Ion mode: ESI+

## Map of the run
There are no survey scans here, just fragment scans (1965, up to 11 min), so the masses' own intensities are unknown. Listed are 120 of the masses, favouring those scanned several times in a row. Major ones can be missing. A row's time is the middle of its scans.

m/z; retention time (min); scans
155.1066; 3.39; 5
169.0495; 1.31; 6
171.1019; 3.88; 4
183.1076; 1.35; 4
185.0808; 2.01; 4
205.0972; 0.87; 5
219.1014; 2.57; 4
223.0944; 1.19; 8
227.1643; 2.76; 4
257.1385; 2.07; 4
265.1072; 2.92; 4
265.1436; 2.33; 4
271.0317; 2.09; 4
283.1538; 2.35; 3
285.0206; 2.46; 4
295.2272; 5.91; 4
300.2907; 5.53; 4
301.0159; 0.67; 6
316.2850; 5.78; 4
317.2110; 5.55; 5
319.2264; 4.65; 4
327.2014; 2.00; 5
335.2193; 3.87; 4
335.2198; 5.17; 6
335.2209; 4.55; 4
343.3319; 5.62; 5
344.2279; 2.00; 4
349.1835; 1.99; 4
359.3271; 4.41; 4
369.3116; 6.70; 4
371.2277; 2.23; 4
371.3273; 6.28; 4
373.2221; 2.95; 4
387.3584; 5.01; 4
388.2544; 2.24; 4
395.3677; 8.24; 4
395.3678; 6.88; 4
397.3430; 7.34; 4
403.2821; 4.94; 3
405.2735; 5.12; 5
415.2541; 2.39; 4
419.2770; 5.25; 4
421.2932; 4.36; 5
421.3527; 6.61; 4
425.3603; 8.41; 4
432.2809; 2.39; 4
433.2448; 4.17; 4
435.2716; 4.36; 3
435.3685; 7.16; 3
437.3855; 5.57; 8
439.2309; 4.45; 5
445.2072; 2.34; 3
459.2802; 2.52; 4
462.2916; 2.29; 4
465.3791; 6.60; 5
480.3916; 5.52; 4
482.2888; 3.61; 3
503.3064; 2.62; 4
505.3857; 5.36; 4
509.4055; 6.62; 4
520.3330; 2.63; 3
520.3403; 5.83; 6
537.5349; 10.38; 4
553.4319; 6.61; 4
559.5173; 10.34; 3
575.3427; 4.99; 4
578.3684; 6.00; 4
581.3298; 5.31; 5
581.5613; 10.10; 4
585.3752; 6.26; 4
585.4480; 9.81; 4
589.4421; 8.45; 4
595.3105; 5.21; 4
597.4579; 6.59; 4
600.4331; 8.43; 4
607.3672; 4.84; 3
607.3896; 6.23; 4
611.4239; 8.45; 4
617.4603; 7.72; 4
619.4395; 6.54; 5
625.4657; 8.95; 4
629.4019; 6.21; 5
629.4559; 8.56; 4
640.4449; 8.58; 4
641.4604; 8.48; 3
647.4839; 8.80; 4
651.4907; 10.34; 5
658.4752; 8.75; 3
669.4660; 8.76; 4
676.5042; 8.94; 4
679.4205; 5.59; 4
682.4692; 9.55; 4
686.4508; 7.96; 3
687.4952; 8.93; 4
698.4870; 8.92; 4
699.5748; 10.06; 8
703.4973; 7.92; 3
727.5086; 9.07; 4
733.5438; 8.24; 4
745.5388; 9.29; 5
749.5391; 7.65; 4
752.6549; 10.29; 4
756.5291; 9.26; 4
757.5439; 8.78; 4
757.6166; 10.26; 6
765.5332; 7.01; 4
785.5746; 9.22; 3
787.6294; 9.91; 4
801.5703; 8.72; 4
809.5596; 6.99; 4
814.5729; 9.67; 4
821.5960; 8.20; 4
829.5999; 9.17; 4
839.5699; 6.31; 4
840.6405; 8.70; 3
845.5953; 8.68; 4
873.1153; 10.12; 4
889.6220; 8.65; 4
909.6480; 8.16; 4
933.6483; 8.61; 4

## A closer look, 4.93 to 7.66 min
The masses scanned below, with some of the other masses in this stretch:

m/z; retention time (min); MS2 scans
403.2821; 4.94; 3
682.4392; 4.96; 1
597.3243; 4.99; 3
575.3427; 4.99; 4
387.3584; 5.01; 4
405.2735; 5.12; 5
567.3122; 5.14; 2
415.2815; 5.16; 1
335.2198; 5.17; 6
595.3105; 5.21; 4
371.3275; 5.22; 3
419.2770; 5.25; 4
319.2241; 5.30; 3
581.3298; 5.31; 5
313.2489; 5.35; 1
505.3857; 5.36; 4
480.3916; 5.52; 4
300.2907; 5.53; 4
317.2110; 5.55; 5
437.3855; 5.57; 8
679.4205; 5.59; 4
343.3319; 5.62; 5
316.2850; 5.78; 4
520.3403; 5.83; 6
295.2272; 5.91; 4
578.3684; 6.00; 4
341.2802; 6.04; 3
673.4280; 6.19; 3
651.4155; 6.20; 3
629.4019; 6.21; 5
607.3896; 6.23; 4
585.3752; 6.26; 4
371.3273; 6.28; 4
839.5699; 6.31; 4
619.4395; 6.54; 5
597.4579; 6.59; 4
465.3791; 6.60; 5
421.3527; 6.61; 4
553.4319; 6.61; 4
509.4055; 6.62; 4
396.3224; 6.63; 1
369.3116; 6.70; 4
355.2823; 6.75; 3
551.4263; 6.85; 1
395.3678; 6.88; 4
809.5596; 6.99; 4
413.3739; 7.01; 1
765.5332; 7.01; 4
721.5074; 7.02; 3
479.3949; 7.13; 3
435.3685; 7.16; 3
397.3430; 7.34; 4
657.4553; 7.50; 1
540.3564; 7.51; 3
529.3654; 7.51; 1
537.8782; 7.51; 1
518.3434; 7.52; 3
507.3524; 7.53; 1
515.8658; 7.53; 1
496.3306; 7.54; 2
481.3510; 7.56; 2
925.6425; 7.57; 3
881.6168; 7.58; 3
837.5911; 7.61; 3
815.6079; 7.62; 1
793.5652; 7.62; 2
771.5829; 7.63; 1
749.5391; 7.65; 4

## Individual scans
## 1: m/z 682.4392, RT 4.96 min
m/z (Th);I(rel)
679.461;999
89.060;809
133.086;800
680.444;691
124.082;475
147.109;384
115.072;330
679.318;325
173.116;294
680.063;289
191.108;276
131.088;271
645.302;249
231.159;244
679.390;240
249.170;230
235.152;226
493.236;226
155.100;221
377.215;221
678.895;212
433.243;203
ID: Small ions: 89.060 C4H9O2+. Commonly read as 89.060 (polyethylene glycol unit), though other structures fit.

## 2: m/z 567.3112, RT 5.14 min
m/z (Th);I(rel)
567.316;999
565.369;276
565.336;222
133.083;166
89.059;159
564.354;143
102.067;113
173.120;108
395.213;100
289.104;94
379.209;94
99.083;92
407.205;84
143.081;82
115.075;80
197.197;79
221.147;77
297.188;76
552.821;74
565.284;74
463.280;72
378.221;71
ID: Tentative composition C28H48NaO10+. This scan alone may not settle the call.

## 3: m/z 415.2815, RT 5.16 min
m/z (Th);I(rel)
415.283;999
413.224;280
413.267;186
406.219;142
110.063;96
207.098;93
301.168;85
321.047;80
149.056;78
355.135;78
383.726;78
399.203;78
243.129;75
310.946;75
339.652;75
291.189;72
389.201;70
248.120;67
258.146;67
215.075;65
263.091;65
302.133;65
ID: Tentative composition C24H40NaO4+.

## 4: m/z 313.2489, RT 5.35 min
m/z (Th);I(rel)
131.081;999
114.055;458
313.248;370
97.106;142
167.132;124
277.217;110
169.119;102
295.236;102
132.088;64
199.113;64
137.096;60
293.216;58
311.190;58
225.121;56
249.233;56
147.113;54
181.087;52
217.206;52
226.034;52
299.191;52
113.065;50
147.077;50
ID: Likely formula C17H32N2O3 ([M+H]+, ion C17H33N2O3+).
Assigned peaks: 114.055: C5H8NO2+; 131.081: C5H11N2O2+; 137.096: C9H13O+; 147.077: C5H11N2O3+; 147.113: C6H15N2O2+; 249.233: C16H29N2+ (loss of CH2O2 + H2O); 313.248: precursor

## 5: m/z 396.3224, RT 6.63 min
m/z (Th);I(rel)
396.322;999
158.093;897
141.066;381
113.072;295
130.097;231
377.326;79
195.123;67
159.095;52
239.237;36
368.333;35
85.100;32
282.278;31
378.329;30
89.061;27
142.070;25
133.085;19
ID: Tentative composition C22H42N3O3+. Class: Carboxylic acids and derivatives.
Assigned peaks: 113.072: C5H9N2O+; 130.097: C5H12N3O+; 141.066: C6H9N2O2+; 158.093: C6H12N3O2+; 239.237: C16H31O+; 396.322: precursor

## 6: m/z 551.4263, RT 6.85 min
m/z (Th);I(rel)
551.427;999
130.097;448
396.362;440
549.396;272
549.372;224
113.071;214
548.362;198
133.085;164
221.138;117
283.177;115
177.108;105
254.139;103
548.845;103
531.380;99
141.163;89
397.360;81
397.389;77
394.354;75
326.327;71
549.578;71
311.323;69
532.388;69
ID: Small ions: 141.163 C10H21+, 130.097 C5H12N3O+, 113.071 C5H9N2O+.

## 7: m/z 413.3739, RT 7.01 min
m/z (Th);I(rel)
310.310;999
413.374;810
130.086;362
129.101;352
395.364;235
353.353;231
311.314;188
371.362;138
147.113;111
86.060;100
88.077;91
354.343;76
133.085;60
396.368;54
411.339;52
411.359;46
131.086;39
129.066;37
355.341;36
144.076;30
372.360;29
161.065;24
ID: Likely formula C24H48N2O3 ([M+H]+, ion C24H49N2O3+).
Assigned peaks: 86.060: C4H8NO+; 129.101: C6H13N2O+; 130.086: C6H12NO2+; 147.113: C6H15N2O2+; 310.310: C20H40NO+; 353.353: C22H45N2O+ (loss of C2H4O2); 371.362: C22H47N2O2+ (loss of C2H2O); 395.364: C24H47N2O2+ (loss of H2O); 413.374: precursor

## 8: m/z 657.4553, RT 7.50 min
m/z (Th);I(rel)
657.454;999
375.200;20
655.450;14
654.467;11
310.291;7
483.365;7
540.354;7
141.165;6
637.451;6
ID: Tentative composition C34H66NaO10+. This scan alone may not settle the call.

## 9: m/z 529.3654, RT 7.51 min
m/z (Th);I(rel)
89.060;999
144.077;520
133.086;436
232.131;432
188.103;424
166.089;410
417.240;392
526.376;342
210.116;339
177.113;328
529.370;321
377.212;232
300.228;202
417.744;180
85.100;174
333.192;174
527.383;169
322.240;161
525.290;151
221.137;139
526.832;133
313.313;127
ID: Small ions: 89.060 C4H9O2+, 85.100 C6H13+. Commonly read as 89.060 (polyethylene glycol unit), though other structures fit.

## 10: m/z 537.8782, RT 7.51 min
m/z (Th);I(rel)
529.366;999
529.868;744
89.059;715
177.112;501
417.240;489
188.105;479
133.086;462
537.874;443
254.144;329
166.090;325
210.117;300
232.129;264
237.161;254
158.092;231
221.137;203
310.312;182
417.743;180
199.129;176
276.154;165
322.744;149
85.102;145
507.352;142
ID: Small ions: 158.092 C6H12N3O2+, 89.059 C4H9O2+, 85.102 C6H13+. Commonly read as 89.059 (polyethylene glycol unit), though other structures fit.

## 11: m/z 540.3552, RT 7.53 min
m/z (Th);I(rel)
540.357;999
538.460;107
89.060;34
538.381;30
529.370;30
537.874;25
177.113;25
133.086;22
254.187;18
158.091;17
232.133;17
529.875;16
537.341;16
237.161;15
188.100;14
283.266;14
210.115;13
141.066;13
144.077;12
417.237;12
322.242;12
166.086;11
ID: Small ions: 144.077 C5H10N3O2+, 141.066 C6H9N2O2+, 89.060 C4H9O2+. Commonly read as 89.060 (polyethylene glycol unit), though other structures fit.

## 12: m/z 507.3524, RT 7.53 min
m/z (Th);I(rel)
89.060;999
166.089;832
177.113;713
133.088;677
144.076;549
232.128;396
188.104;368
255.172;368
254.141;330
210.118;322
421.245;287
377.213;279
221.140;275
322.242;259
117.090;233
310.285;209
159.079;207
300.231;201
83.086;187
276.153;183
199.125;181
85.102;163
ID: Small ions: 89.060 C4H9O2+, 85.102 C6H13+, 83.086 C6H11+. Commonly read as 89.060 (polyethylene glycol unit), though other structures fit.

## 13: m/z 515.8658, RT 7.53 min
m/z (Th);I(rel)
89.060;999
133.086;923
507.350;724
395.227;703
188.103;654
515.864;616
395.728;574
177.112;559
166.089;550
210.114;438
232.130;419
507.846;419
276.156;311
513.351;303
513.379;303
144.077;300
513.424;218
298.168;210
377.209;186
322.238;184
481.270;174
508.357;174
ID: Small ions: 89.060 C4H9O2+. Commonly read as 89.060 (polyethylene glycol unit), though other structures fit.

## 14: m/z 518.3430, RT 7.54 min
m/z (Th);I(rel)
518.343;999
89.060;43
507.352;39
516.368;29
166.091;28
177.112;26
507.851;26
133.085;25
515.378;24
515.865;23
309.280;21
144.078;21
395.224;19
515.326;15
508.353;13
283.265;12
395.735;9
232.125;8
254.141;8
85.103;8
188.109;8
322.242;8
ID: Small ions: 89.060 C4H9O2+. Commonly read as 89.060 (polyethylene glycol unit), though other structures fit.

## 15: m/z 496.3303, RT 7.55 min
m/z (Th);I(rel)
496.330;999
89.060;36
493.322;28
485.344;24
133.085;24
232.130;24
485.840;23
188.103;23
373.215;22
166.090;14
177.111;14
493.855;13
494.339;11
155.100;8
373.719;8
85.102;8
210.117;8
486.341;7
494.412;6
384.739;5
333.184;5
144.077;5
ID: Small ions: 89.060 C4H9O2+, 85.102 C6H13+. Commonly read as 89.060 (polyethylene glycol unit), though other structures fit.

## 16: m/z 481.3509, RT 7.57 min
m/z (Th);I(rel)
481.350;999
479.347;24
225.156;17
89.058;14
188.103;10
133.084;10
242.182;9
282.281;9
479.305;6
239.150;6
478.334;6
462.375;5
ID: Composition C26H50NaO6+; not identified further. Another ion of the same compound would help confirm this.

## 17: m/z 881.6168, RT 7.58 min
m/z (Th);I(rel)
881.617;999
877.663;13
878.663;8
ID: Tentative composition C44H90NaO15+. Another ion of the same compound would help confirm this.

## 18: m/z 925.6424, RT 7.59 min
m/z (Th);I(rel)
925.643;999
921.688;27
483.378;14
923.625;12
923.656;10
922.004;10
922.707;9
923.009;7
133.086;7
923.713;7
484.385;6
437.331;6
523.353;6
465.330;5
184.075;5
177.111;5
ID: Tentative composition C46H94NaO16+. Another ion of the same compound would help confirm this.

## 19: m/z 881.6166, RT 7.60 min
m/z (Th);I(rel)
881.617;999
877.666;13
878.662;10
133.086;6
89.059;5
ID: Tentative composition C44H90NaO15+. Another ion of the same compound would help confirm this.

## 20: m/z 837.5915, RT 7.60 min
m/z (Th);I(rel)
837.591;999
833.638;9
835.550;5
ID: Tentative composition C42H86NaO14+. Another ion of the same compound would help confirm this.

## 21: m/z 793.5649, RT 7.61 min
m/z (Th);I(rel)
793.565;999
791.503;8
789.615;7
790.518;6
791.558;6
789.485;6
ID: Tentative composition C40H82NaO13+. Another ion of the same compound would help confirm this.

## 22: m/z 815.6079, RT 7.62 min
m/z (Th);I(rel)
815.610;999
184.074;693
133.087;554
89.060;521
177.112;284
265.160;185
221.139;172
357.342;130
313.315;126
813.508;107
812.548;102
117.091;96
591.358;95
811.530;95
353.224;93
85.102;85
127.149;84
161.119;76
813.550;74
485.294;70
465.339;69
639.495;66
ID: Small ions: 89.060 C4H9O2+. Commonly read as 89.060 (polyethylene glycol unit), though other structures fit.

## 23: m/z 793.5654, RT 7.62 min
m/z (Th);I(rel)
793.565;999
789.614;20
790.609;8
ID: Tentative composition C40H82NaO13+. Another ion of the same compound would help confirm this.

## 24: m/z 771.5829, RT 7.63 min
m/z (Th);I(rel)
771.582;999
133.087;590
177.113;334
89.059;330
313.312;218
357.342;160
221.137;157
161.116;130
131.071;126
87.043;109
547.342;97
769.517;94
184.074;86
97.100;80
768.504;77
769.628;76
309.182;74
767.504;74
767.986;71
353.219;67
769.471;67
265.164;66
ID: Likely formula C40H82O13 ([M+H]+, ion C40H83O13+).

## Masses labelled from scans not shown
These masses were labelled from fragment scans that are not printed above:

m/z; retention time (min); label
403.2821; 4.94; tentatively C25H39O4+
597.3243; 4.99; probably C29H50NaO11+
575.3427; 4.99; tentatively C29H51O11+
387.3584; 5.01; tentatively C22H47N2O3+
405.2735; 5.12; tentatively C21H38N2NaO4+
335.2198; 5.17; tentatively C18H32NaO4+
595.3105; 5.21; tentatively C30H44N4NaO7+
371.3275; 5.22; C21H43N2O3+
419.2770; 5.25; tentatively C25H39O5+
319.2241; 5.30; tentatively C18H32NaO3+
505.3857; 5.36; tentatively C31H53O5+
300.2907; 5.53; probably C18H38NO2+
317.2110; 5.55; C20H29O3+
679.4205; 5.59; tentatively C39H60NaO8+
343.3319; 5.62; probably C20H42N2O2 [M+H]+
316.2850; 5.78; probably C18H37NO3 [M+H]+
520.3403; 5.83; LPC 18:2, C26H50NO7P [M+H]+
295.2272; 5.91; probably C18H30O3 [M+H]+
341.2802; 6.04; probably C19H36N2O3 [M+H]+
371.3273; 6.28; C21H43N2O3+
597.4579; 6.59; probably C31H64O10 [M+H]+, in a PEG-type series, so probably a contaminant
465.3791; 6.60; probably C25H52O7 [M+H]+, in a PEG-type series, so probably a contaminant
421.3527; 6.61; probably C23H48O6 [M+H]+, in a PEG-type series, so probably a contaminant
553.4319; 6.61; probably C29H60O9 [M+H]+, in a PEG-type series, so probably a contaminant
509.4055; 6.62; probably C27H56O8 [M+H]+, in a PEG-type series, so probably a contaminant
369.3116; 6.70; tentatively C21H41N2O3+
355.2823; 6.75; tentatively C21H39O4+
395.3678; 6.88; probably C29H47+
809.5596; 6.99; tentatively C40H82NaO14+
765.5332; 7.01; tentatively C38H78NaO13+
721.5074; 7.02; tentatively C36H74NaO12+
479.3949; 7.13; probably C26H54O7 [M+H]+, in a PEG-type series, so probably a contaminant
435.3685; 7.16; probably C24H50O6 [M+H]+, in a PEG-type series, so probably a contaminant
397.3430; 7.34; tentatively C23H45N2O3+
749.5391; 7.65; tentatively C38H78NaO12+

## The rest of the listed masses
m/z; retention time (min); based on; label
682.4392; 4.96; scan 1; unlabelled
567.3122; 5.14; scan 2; tentatively C28H48NaO10+
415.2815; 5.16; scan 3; tentatively C24H40NaO4+
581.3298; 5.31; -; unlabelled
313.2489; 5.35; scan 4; probably C17H32N2O3 [M+H]+
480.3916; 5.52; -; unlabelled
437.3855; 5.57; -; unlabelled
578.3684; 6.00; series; probably an ethoxylated polymer, one of a series 44.026 Da apart in neutral mass
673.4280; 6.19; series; probably an ethoxylated polymer, one of a series 44.026 Da apart in neutral mass
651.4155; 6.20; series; probably an ethoxylated polymer, one of a series 44.026 Da apart in neutral mass
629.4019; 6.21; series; probably an ethoxylated polymer, one of a series 44.026 Da apart in neutral mass
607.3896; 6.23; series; probably an ethoxylated polymer, one of a series 44.026 Da apart in neutral mass
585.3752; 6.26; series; probably an ethoxylated polymer, one of a series 44.026 Da apart in neutral mass
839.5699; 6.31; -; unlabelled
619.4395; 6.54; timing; probably [M+Na]+ of the molecule that gives 597.4579 (C31H64O10), in a PEG-type series, so probably a contaminant
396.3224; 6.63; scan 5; tentatively C22H42N3O3+
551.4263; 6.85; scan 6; unlabelled
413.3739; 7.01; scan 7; probably C24H48N2O3 [M+H]+
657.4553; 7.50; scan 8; tentatively C34H66NaO10+
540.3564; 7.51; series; probably an ethoxylated polymer, one of a series 44.026 Da apart in neutral mass
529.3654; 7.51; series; probably an ethoxylated polymer, one of a series 44.026 Da apart in neutral mass
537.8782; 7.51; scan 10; unlabelled
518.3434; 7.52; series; probably an ethoxylated polymer, one of a series 44.026 Da apart in neutral mass
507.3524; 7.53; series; probably an ethoxylated polymer, one of a series 44.026 Da apart in neutral mass
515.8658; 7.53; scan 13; unlabelled
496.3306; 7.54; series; probably an ethoxylated polymer, one of a series 44.026 Da apart in neutral mass
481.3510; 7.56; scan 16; probably C26H50NaO6+
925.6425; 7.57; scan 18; tentatively C46H94NaO16+
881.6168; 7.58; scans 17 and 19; tentatively C44H90NaO15+
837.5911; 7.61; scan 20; tentatively C42H86NaO14+
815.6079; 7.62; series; probably an ethoxylated polymer, one of a series 44.026 Da apart in neutral mass
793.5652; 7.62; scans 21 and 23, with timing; probably [M+Na]+ of the molecule that gives 771.5829 (C40H82O13), in a PEG-type series, so probably a contaminant
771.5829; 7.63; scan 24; probably C40H82O13 [M+H]+, in a PEG-type series, so probably a contaminant

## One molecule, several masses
- At 6.59 min, 2 masses probably come from one molecule, C31H64O10, in a PEG-type series, so probably a contaminant: 597.4579 [M+H]+ and 619.4395 [M+Na]+.
- At 7.63 min, 2 masses probably come from one molecule, C40H82O13, in a PEG-type series, so probably a contaminant: 771.5829 [M+H]+ and 793.5652 [M+Na]+.